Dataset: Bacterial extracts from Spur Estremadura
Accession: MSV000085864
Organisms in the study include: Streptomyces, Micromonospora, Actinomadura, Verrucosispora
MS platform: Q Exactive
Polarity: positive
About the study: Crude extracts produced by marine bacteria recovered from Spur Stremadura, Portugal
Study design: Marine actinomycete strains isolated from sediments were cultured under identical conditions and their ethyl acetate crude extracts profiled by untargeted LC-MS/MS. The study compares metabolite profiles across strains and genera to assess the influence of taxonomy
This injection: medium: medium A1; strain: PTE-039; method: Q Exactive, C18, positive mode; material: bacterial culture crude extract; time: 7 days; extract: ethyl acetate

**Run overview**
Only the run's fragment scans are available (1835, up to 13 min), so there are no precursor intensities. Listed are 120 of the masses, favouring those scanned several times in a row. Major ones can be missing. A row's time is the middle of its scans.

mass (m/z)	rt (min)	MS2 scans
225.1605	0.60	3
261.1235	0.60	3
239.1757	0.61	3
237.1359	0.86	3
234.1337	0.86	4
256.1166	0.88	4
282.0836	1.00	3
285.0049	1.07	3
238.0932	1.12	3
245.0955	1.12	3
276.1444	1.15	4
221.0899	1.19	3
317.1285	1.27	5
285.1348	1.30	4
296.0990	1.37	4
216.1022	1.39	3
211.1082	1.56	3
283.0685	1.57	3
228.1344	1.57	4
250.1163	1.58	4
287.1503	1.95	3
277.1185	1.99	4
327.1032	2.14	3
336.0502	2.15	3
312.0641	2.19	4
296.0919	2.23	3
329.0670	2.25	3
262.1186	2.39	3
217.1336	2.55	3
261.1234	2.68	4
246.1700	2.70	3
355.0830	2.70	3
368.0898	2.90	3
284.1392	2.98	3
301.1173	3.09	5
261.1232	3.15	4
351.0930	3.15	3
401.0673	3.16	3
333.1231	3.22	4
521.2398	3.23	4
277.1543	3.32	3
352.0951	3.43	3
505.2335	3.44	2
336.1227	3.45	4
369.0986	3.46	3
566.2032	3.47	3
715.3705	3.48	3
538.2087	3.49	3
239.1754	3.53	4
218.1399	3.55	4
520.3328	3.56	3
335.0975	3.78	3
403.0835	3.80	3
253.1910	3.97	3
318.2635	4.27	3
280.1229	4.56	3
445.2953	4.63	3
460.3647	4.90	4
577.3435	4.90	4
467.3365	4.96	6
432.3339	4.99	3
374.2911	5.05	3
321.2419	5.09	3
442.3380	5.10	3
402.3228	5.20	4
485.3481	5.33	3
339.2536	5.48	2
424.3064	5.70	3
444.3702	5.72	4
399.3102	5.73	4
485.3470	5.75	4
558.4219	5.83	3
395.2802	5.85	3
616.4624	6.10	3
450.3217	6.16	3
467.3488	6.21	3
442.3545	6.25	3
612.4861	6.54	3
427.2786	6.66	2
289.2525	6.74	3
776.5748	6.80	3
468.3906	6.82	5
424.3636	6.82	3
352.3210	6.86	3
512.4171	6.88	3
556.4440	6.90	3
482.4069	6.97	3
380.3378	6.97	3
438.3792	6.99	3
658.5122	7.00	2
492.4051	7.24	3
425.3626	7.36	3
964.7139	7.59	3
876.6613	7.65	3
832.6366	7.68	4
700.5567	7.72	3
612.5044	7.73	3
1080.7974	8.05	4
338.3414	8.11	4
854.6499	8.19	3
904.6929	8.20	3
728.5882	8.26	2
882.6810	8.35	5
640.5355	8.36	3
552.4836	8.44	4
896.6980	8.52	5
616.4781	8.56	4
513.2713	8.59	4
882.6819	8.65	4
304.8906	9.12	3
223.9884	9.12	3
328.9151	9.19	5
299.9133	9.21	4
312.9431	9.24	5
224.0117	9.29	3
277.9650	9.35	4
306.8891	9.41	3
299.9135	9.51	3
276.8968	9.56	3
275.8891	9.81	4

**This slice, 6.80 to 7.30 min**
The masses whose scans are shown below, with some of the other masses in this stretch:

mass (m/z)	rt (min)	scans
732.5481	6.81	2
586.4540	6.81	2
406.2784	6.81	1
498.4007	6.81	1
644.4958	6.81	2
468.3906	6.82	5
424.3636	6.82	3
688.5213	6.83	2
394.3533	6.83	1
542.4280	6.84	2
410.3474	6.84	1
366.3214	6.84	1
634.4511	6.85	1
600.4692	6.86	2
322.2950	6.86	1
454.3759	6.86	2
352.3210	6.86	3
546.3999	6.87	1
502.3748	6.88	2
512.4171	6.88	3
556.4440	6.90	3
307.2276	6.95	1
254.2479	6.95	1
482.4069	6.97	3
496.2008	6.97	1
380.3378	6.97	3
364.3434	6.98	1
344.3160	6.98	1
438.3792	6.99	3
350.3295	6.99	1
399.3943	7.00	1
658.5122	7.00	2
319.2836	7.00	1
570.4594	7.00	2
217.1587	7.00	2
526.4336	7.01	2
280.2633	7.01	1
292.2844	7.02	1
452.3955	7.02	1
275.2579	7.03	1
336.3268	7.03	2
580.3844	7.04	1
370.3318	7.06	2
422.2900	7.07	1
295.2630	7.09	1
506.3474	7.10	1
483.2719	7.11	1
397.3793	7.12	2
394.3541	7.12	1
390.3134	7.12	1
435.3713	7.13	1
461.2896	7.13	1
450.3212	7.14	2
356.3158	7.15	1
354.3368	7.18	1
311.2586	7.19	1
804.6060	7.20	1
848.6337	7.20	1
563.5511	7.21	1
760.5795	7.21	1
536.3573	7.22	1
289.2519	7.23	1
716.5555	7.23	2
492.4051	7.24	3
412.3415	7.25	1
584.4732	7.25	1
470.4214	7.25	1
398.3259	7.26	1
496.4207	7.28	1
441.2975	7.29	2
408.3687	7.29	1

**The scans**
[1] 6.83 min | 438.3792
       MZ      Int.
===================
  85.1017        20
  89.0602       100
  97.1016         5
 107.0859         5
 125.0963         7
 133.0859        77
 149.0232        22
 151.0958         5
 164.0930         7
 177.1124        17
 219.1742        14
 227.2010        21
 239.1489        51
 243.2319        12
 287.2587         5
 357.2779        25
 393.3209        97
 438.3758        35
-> Likely formula C23H48O6 ([M+NH4]+, ion C23H52NO6+). Likely class: Organooxygen compounds.
Possible structures for C23H48O6 [M+NH4]+ (probability):
2-[2-[2-[2-(2-tridecoxyethoxy)ethoxy]ethoxy]ethoxy]ethanol, CCCCCCCCCCCCCOCCOCCOCCOCCOCCO (44%)
something else (56%)
Annotated peaks:
438.3758 C23H52NO6+ precursor
393.3209 C21H45O6+ (loss of C2H7N)
239.1489 C10H23O6+ (loss of C13H29N)
227.2010 C14H27O2+
219.1742 C15H23O+
151.0958 C6H15O4+
125.0963 C8H13O+
107.0859 C8H11+
97.1016 C7H13+
85.1017 C6H13+

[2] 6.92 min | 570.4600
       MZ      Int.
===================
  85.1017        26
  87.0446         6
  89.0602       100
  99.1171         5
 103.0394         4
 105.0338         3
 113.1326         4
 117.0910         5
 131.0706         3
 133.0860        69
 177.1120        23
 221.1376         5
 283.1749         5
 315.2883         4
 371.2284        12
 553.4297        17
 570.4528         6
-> Level 3: related to the [M+NH4]+ ion of Polidocanol, CCCCCCCCCCCCOCCOCCOCCOCCOCCOCCOCCOCCOCCO, with -CH2O (-30.0106 Da). (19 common, 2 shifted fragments) Formula C29H60O9, [M+NH4]+. The link is tentative.
Annotated peaks:
570.4528 C29H64NO9+ precursor
553.4297 C29H61O9+ (loss of NH3)
371.2284 C16H35O9+ (loss of C13H29N)
283.1749 C12H27O7+
221.1376 C10H21O5+
177.1120 C8H17O4+
133.0860 C6H13O3+
131.0706 C6H11O3+
117.0910 C6H13O2+
113.1326 C8H17+
99.1171 C7H15+
89.0602 C4H9O2+
87.0446 C4H7O2+
85.1017 C6H13+

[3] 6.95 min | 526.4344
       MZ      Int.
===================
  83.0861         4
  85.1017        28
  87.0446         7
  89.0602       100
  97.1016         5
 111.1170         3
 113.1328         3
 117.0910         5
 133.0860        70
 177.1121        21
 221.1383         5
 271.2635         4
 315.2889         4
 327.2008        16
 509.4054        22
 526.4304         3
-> Likely formula C27H56O8 ([M+NH4]+, ion C27H60NO8+). Likely class: Organooxygen compounds.
Possible structures for C27H56O8 [M+NH4]+ (probability):
CCCCCCCCCCCCCOCCOCCOCCOCCOCCOCCOCCO (19%)
CCCCCCCCCCCC(C)OCCOCCOCCOCCOCCOCCOCCO (in silico) (10%)
something else (71%)
Annotated peaks:
526.4304 C27H60NO8+ precursor
509.4054 C27H57O8+ (loss of NH3)
327.2008 C14H31O8+ (loss of C13H29N)
271.2635 C17H35O2+
117.0910 C6H13O2+
97.1016 C7H13+
87.0446 C4H7O2+
85.1017 C6H13+

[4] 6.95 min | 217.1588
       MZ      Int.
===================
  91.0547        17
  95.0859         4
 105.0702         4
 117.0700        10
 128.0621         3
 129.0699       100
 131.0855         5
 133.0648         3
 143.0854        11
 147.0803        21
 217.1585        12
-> Composition C15H21O+; not identified further. Likely class: Cinnamaldehydes.
Annotated peaks:
217.1585 C15H21O+ precursor
147.0803 C10H11O+ (loss of C5H10)
143.0854 C11H11+ (loss of C4H10O)
131.0855 C10H11+ (loss of C5H10O)
129.0699 C10H9+ (loss of C5H12O)
117.0700 C9H9+ (loss of C6H12O)
91.0547 C7H7+ (loss of C8H14O)

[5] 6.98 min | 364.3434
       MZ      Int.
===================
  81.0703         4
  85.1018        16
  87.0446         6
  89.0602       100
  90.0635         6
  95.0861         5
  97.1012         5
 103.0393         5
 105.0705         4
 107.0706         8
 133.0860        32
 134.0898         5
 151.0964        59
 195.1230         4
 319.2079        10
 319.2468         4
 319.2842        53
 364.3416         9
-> Tentatively 2-[2-(2-tetradecoxyethoxy)ethoxy]ethanol, CCCCCCCCCCCCCCOCCOCCOCCO or a related isomer (C20H42O4, [M+NH4]+).
Annotated peaks:
364.3416 C20H46NO4+ precursor
319.2842 C18H39O4+ (loss of C2H7N)
151.0964 C6H15O4+
107.0706 C4H11O3+
105.0705 C8H9+
103.0393 C4H7O3+
97.1012 C7H13+
95.0861 C7H11+
87.0446 C4H7O2+
85.1018 C6H13+
81.0703 C6H9+

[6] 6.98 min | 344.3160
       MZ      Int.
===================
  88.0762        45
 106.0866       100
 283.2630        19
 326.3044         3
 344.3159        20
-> Likely N,N-bis(2-hydroxyethyl)hexadecanamide, CCCCCCCCCCCCCCCC(=O)N(CCO)CCO or a close isomer (C20H41NO3, [M+H]+). Likely class: Fatty Acyls.
Annotated peaks:
344.3159 C20H42NO3+ precursor
283.2630 C18H35O2+ (loss of C2H7NO)
106.0866 C4H12NO2+
88.0762 C4H10NO+

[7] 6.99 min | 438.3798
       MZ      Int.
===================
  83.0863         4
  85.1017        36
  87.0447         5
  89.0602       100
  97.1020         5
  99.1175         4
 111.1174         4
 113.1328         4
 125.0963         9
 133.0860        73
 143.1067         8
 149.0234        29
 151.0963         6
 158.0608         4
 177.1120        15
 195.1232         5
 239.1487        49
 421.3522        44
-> Likely formula C23H48O6 ([M+NH4]+, ion C23H52NO6+). Likely class: Organooxygen compounds.
Annotated peaks:
421.3522 C23H49O6+ (loss of NH3)
239.1487 C10H23O6+ (loss of C13H29N)
195.1232 C8H19O5+
151.0963 C6H15O4+
143.1067 C8H15O2+
125.0963 C8H13O+
111.1174 C8H15+
99.1175 C7H15+
97.1020 C7H13+
87.0447 C4H7O2+
85.1017 C6H13+

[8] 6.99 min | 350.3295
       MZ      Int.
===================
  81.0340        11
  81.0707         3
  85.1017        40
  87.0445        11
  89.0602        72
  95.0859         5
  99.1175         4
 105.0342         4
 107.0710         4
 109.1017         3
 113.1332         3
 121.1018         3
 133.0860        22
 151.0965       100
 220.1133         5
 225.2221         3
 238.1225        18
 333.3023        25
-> Neutral losses: NH3 to 333.3023. Low-mass fragments fit 133.0860 C6H13O3+, 95.0859 C7H11+, 89.0602 C4H9O2+, 87.0445 C4H7O2+, 85.1017 C6H13+, 81.0340 C5H5O+.

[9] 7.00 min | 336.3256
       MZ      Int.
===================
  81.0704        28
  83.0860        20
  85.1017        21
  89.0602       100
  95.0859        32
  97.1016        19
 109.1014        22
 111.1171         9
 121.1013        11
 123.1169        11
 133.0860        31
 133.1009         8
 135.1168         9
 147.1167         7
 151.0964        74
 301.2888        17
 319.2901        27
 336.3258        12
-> Tentative composition C22H42NO+. A better scan would help confirm this.

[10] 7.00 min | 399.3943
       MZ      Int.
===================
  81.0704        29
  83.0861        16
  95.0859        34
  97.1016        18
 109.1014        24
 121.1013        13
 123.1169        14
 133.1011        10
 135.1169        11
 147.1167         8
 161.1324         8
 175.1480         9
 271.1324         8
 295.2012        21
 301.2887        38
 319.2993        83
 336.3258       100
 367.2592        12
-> Low-mass fragments fit 161.1324 C12H17+, 147.1167 C11H15+, 135.1169 C10H15+, 133.1011 C10H13+, 123.1169 C9H15+, 121.1013 C9H13+, 109.1014 C8H13+, 97.1016 C7H13+, 95.0859 C7H11+, 83.0861 C6H11+, 81.0704 C6H9+. Tentative formulas, best first: C24H51N2O2+ 0.21.

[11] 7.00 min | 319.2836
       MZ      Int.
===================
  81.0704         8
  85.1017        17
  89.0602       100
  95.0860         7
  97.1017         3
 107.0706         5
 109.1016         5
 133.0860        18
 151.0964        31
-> C18H38O4, [M+H]+: Triethylene Glycol Monododecyl Ether or an isomer (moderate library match). CCCCCCCCCCCCOCCOCCOCCO The spectrum does not place double bonds or branches.
Annotated peaks:
151.0964 C6H15O4+ (loss of C12H24)
107.0706 C4H11O3+
97.1017 C7H13+
85.1017 C6H13+

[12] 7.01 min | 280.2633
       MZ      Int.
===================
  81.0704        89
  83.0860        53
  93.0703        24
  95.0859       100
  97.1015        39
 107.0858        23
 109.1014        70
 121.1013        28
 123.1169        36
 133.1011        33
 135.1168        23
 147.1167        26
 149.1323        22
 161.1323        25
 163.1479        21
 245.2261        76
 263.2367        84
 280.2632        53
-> Composition C18H34NO+; not identified further. Likely class: Fatty Acyls.
Annotated peaks:
280.2632 C18H34NO+ precursor
263.2367 C18H31O+ (loss of NH3)
245.2261 C18H29+ (loss of H2O + NH3)
163.1479 C12H19+ (loss of C6H15NO)
149.1323 C11H17+ (loss of C7H17NO)
147.1167 C11H15+
135.1168 C10H15+ (loss of C8H19NO)
133.1011 C10H13+
123.1169 C9H15+ (loss of C9H19NO)
121.1013 C9H13+ (loss of C9H21NO)
109.1014 C8H13+ (loss of C10H21NO)
107.0858 C8H11+ (loss of C10H23NO)
97.1015 C7H13+ (loss of C11H21NO)
95.0859 C7H11+ (loss of C11H23NO)
93.0703 C7H9+ (loss of C11H25NO)
83.0860 C6H11+ (loss of C12H23NO)
81.0704 C6H9+ (loss of C12H25NO)

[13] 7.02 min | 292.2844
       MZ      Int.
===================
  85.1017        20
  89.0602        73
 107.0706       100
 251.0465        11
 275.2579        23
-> Tentatively 2-(2-dodecoxyethoxy)ethanol, CCCCCCCCCCCCOCCOCCO or a related isomer (C16H34O3, [M+NH4]+). Likely class: Organooxygen compounds.
Annotated peaks:
275.2579 C16H35O3+ (loss of NH3)
107.0706 C4H11O3+ (loss of C12H27N)
85.1017 C6H13+

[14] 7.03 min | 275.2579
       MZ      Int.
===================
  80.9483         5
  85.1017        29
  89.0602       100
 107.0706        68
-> Comes out with scan 13, and the two masses fit one molecule, C16H34O3, as [M+NH4]+ there and [M+H]+ here. So this ion is probably C16H35O3+.
Annotated peaks:
107.0706 C4H11O3+ (loss of C12H24)
85.1017 C6H13+ (loss of C10H22O3)

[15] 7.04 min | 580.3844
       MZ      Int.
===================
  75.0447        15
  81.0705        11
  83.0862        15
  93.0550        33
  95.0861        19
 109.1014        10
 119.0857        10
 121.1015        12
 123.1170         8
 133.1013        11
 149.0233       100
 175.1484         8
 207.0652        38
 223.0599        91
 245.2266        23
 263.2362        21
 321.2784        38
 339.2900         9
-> Likely formula C32H50O8 ([M+NH4]+, ion C32H54NO8+).
Annotated peaks:
339.2900 C21H39O3+
321.2784 C21H37O2+
263.2362 C18H31O+
245.2266 C18H29+
223.0599 C11H11O5+
207.0652 C11H11O4+
175.1484 C13H19+
149.0233 C8H5O3+
133.1013 C10H13+
123.1170 C9H15+
121.1015 C9H13+
119.0857 C9H11+
109.1014 C8H13+
95.0861 C7H11+
93.0550 C3H9O3+
83.0862 C6H11+
81.0705 C6H9+
75.0447 C3H7O2+

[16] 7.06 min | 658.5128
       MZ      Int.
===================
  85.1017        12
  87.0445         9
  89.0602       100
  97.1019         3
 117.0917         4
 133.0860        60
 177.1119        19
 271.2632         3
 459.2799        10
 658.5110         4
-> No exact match. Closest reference: Polidocanol, CCCCCCCCCCCCOCCOCCOCCOCCOCCOCCOCCOCCOCCO ([M+NH4]+ 600.4681), shifted by +58.0419 (+C3H6O). (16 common, 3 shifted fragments) That gives C33H68O11 ([M+NH4]+). The formula is firmer than the structure.
Annotated peaks:
658.5110 C33H72NO11+ precursor
271.2632 C17H35O2+
177.1119 C8H17O4+
133.0860 C6H13O3+
117.0917 C6H13O2+
97.1019 C7H13+
89.0602 C4H9O2+
87.0445 C4H7O2+
85.1017 C6H13+

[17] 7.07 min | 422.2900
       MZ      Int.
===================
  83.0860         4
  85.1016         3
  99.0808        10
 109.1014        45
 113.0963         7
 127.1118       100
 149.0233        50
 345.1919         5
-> Tentative composition C24H40NO5+.
Annotated peaks:
149.0233 C8H5O3+
127.1118 C8H15O+
113.0963 C7H13O+
109.1014 C8H13+
99.0808 C6H11O+
83.0860 C6H11+

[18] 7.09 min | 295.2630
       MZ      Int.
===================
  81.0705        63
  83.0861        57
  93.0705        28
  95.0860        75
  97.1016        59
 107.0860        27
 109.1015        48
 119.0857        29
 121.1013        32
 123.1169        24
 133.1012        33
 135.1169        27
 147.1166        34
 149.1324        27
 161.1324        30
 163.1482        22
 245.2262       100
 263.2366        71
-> A weak lead: FA 18:1;O methyl ester, C19H36O3, [M+H-H2O]+.
Annotated peaks:
263.2366 C18H31O+ (loss of CH4O)
245.2262 C18H29+
163.1482 C12H19+ (loss of C7H16O2)
161.1324 C12H17+
149.1324 C11H17+ (loss of C8H18O2)
147.1166 C11H15+
135.1169 C10H15+ (loss of C9H20O2)
133.1012 C10H13+
123.1169 C9H15+ (loss of C10H20O2)
121.1013 C9H13+ (loss of C10H22O2)
119.0857 C9H11+
109.1015 C8H13+ (loss of C11H22O2)
107.0860 C8H11+ (loss of C11H24O2)
97.1016 C7H13+ (loss of C12H22O2)
95.0860 C7H11+
93.0705 C7H9+
83.0861 C6H11+
81.0705 C6H9+

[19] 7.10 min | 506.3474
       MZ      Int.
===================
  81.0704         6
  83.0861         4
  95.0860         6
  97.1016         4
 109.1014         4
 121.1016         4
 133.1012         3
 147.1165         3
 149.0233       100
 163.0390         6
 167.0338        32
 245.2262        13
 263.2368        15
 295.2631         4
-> Tentative composition C29H48NO6+.
Annotated peaks:
263.2368 C18H31O+
245.2262 C18H29+
167.0338 C8H7O4+
163.0390 C9H7O3+
149.0233 C8H5O3+
109.1014 C8H13+
97.1016 C7H13+
95.0860 C7H11+
81.0704 C6H9+

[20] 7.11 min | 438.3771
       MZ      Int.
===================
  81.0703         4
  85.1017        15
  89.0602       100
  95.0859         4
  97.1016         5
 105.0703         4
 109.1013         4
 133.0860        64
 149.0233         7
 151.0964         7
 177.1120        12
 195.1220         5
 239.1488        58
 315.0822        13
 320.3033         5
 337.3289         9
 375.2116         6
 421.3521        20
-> Likely formula C23H48O6 ([M+NH4]+, ion C23H52NO6+). Likely class: Organooxygen compounds.
Annotated peaks:
421.3521 C23H49O6+ (loss of NH3)
239.1488 C10H23O6+ (loss of C13H29N)
195.1220 C8H19O5+
151.0964 C6H15O4+
109.1013 C8H13+
105.0703 C8H9+
97.1016 C7H13+
85.1017 C6H13+

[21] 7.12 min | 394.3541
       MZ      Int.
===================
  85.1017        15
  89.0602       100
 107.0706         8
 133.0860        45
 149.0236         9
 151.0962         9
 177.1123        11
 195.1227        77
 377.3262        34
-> Likely formula C21H44O5 ([M+NH4]+, ion C21H48NO5+).
Possible structures for C21H44O5 [M+NH4]+ (probability):
2-[2-[2-(2-tridecoxyethoxy)ethoxy]ethoxy]ethanol, CCCCCCCCCCCCCOCCOCCOCCOCCO (13%)
2-[2-[2-(2-tridecan-7-yloxyethoxy)ethoxy]ethoxy]ethanol, CCCCCCC(CCCCCC)OCCOCCOCCOCCO (6%)
CCCCCCCCCCCC(C)OCCOCCOCCOCCO (in silico) (4%)
something else (77%)
Annotated peaks:
377.3262 C21H45O5+ (loss of NH3)
195.1227 C8H19O5+ (loss of C13H29N)
151.0962 C6H15O4+
107.0706 C4H11O3+
85.1017 C6H13+

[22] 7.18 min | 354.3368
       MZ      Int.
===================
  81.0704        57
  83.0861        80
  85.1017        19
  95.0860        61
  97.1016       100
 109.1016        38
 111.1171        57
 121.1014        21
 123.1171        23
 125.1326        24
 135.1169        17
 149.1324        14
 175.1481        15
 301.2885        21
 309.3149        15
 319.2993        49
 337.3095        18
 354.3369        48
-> Level 3: related to the [M+H]+ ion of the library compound, NCCCCCCCCCCCCCCCC(=O)C1CCCCC1, with +O (+15.9949 Da). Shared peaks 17, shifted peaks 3. Likely C22H43NO2, observed as [M+H]+. The scaffold is a hypothesis.
Annotated peaks:
354.3369 C22H44NO2+ precursor
337.3095 C22H41O2+ (loss of NH3)
319.2993 C22H39O+ (loss of H2O + NH3)
149.1324 C11H17+
135.1169 C10H15+
125.1326 C9H17+
123.1171 C9H15+
121.1014 C9H13+
111.1171 C8H15+
109.1016 C8H13+
97.1016 C7H13+
95.0860 C7H11+
85.1017 C6H13+
83.0861 C6H11+
81.0704 C6H9+

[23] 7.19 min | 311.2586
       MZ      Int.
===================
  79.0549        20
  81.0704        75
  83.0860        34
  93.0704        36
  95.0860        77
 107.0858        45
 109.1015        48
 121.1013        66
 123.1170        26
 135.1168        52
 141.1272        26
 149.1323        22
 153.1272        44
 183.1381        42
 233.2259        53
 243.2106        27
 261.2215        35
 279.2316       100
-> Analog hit: 8-hydroxy-8-(3-octyloxiran-2-yl)octanoic acid | CCCCCCCCC1OC1C(O)CCCCCCC(=O)O | [M+H-H2O]+ | delta +14.0157 | +CH2. (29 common, 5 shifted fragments) Ion formula C19H35O3+. Treat the relationship as a lead only.
Annotated peaks:
279.2316 C18H31O2+ (loss of CH4O)
261.2215 C18H29O+
243.2106 C18H27+
233.2259 C17H29+ (loss of C2H6O3)
183.1381 C11H19O2+ (loss of C8H16O)
149.1323 C11H17+ (loss of C8H18O3)
141.1272 C9H17O+ (loss of C10H18O2)
135.1168 C10H15+ (loss of C9H20O3)
123.1170 C9H15+ (loss of C10H20O3)
121.1013 C9H13+ (loss of C10H22O3)
109.1015 C8H13+
107.0858 C8H11+
95.0860 C7H11+
93.0704 C7H9+
83.0860 C6H11+
81.0704 C6H9+
79.0549 C6H7+

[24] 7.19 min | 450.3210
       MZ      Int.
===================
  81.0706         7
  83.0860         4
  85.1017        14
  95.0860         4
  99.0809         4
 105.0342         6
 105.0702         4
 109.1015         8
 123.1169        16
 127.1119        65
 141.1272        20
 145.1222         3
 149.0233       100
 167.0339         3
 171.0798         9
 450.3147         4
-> Tentative composition C26H44NO5+.
Annotated peaks:
171.0798 C12H11O+
149.0233 C8H5O3+
141.1272 C9H17O+
127.1119 C8H15O+
123.1169 C9H15+
109.1015 C8H13+
105.0342 C7H5O+
95.0860 C7H11+
85.1017 C6H13+
81.0706 C6H9+

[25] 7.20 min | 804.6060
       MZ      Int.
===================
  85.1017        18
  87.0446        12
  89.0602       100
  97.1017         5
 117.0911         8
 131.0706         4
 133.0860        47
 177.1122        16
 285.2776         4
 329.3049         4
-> Likely formula C40H82O14 ([M+NH4]+, ion C40H86NO14+). Likely class: Organooxygen compounds.
Possible structures for C40H82O14 [M+NH4]+ (probability):
CCCCCCCCCCCCCCOCCOCCOCCOCCOCCOCCOCCOCCOCCOCCOCCOCCOCCO (49%)
something else (51%)
Annotated peaks:
177.1122 C8H17O4+
133.0860 C6H13O3+
117.0911 C6H13O2+
97.1017 C7H13+
89.0602 C4H9O2+
87.0446 C4H7O2+
85.1017 C6H13+

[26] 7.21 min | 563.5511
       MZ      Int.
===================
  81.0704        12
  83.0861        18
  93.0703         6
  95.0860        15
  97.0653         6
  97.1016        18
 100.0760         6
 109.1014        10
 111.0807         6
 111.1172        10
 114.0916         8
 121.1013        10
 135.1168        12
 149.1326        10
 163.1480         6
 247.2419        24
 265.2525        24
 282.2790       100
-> Composition C36H71N2O2+; not identified further. Likely class: Fatty Acyls.
Annotated peaks:
282.2790 C18H36NO+
265.2525 C18H33O+
247.2419 C18H31+
163.1480 C12H19+
149.1326 C11H17+
135.1168 C10H15+
121.1013 C9H13+
114.0916 C6H12NO+
111.1172 C8H15+
111.0807 C7H11O+
109.1014 C8H13+
100.0760 C5H10NO+
97.1016 C7H13+
97.0653 C6H9O+
95.0860 C7H11+
93.0703 C7H9+
83.0861 C6H11+
81.0704 C6H9+

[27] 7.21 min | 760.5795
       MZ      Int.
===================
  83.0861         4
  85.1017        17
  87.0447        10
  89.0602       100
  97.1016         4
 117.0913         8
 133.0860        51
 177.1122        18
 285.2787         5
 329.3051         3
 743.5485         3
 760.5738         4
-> Likely formula C38H78O13 ([M+NH4]+, ion C38H82NO13+). Likely class: Organooxygen compounds.
Annotated peaks:
760.5738 C38H82NO13+ precursor
285.2787 C18H37O2+
177.1122 C8H17O4+
133.0860 C6H13O3+
117.0913 C6H13O2+
97.1016 C7H13+
89.0602 C4H9O2+
87.0447 C4H7O2+
85.1017 C6H13+

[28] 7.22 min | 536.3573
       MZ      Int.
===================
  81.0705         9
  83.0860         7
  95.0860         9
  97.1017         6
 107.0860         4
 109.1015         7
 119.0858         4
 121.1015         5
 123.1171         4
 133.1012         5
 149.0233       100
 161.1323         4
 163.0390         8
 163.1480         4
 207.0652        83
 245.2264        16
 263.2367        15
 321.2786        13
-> Likely formula C30H46O7 ([M+NH4]+, ion C30H50NO7+).
Annotated peaks:
321.2786 C21H37O2+
263.2367 C18H31O+
245.2264 C18H29+
207.0652 C11H11O4+
163.1480 C12H19+
163.0390 C9H7O3+
149.0233 C8H5O3+
133.1012 C10H13+
123.1171 C9H15+
121.1015 C9H13+
109.1015 C8H13+
97.1017 C7H13+
95.0860 C7H11+
83.0860 C6H11+
81.0705 C6H9+

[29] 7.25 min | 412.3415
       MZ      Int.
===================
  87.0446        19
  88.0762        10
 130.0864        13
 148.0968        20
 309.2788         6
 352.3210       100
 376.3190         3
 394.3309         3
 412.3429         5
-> Composition C24H46NO4+; not identified further.
Annotated peaks:
412.3429 C24H46NO4+ precursor
352.3210 C22H42NO2+ (loss of C2H4O2)
309.2788 C20H37O2+ (loss of C4H9NO2)
148.0968 C6H14NO3+
130.0864 C6H12NO2+
88.0762 C4H10NO+
87.0446 C4H7O2+

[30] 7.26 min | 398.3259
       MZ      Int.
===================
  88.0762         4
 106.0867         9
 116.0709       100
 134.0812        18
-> Composition C23H44NO4+; not identified further.
Annotated peaks:
134.0812 C5H12NO3+
116.0709 C5H10NO2+
106.0867 C4H12NO2+
88.0762 C4H10NO+

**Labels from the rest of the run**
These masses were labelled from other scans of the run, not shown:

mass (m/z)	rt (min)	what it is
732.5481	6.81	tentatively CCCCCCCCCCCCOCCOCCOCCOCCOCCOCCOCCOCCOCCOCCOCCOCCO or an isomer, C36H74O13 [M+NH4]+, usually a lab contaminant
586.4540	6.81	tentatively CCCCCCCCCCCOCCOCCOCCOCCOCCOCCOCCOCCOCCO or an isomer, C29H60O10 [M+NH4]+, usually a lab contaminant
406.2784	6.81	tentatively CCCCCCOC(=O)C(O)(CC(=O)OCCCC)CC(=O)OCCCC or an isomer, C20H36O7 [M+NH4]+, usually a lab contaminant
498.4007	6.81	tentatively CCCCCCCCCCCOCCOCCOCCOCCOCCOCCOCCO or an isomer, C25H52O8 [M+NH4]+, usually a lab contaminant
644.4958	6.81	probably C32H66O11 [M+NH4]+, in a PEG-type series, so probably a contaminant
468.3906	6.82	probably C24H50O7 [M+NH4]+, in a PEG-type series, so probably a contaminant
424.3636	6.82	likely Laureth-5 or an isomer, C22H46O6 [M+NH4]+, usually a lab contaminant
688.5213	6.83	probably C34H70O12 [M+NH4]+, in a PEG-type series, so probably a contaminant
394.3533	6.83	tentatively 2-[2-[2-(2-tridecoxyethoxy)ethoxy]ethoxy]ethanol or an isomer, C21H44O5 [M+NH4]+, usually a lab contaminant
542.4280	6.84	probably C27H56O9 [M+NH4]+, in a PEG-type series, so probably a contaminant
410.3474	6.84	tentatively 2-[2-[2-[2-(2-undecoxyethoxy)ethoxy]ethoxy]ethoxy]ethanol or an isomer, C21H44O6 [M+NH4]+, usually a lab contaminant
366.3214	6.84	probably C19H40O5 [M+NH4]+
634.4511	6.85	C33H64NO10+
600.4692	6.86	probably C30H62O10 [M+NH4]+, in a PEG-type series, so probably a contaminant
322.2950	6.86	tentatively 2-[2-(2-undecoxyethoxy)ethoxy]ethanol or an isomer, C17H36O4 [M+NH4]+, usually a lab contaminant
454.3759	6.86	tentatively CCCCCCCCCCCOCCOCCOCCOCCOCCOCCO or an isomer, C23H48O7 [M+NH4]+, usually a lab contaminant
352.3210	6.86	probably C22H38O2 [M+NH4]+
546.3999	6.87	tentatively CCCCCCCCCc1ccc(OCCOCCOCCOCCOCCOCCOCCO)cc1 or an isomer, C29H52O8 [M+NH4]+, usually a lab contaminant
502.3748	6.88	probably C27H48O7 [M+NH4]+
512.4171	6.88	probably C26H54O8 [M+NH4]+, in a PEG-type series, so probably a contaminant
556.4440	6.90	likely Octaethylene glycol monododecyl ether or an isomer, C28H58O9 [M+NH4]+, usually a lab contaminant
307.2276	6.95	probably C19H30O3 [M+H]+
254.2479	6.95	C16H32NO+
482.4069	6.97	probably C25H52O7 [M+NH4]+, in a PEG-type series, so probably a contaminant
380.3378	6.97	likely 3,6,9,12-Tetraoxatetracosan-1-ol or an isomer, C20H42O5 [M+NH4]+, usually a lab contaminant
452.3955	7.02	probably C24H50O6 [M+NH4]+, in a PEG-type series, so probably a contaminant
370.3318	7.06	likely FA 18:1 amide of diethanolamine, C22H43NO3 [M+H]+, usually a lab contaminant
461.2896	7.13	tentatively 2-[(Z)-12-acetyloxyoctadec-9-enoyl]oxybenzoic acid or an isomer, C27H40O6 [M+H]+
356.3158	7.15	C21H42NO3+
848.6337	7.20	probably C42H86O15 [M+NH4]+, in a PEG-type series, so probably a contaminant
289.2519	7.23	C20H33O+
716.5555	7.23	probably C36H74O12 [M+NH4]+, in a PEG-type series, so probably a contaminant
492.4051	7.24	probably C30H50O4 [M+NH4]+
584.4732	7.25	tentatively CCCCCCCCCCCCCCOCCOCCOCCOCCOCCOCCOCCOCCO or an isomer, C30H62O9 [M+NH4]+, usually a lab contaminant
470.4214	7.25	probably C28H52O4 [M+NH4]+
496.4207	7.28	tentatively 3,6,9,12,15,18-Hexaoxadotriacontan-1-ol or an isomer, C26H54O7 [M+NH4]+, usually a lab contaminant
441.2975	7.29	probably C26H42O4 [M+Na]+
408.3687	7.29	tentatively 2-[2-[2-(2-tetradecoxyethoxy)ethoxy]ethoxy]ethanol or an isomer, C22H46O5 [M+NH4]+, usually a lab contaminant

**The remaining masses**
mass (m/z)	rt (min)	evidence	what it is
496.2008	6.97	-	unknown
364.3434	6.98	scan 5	tentatively 2-[2-(2-tetradecoxyethoxy)ethoxy]ethanol or an isomer, C20H42O4 [M+NH4]+, usually a lab contaminant
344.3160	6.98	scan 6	likely N,N-bis(2-hydroxyethyl)hexadecanamide or an isomer, C20H41NO3 [M+H]+, usually a lab contaminant
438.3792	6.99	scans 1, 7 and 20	probably C23H48O6 [M+NH4]+, in a PEG-type series, so probably a contaminant
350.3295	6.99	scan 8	unknown
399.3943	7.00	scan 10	unknown
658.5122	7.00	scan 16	probably C33H68O11 [M+NH4]+
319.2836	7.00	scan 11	tentatively Triethylene Glycol Monododecyl Ether or an isomer, C18H38O4 [M+H]+, usually a lab contaminant
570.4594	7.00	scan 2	probably C29H60O9 [M+NH4]+, in a PEG-type series, so probably a contaminant
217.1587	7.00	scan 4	C15H21O+
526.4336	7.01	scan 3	probably C27H56O8 [M+NH4]+, in a PEG-type series, so probably a contaminant
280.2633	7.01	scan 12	C18H34NO+
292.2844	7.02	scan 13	tentatively 2-(2-dodecoxyethoxy)ethanol or an isomer, C16H34O3 [M+NH4]+, usually a lab contaminant
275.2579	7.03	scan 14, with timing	probably [M+H]+ of the molecule that gives 292.2844 (tentatively 2-(2-dodecoxyethoxy)ethanol or an isomer), usually a lab contaminant
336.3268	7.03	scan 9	tentatively C22H42NO+
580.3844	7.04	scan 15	probably C32H50O8 [M+NH4]+
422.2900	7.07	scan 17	tentatively C24H40NO5+
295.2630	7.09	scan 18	tentatively FA 18:1;O methyl ester, C19H36O3 [M+H-H2O]+
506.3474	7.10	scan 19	tentatively C29H48NO6+
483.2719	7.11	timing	probably [M+Na]+ of the molecule that gives 461.2896 (C27H40O6)
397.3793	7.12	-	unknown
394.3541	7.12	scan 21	probably C21H44O5 [M+NH4]+, in a PEG-type series, so probably a contaminant
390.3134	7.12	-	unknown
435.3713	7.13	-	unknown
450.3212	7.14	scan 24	tentatively C26H44NO5+
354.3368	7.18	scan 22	probably C22H43NO2 [M+H]+
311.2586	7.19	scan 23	C19H35O3+
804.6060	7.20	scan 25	probably C40H82O14 [M+NH4]+, in a PEG-type series, so probably a contaminant
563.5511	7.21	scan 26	C36H71N2O2+
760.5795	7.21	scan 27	probably C38H78O13 [M+NH4]+, in a PEG-type series, so probably a contaminant
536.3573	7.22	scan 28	probably C30H46O7 [M+NH4]+
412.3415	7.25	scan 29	C24H46NO4+
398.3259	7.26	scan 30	C23H44NO4+

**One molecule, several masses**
- At 7.02 min, 2 masses probably come from one molecule, tentatively 2-(2-dodecoxyethoxy)ethanol or an isomer (C16H34O3), usually a lab contaminant: 292.2844 [M+NH4]+ and 275.2579 [M+H]+.
- At 7.13 min, 2 masses probably come from one molecule, tentatively 2-[(Z)-12-acetyloxyoctadec-9-enoyl]oxybenzoic acid or an isomer (C27H40O6): 461.2896 [M+H]+ and 483.2719 [M+Na]+.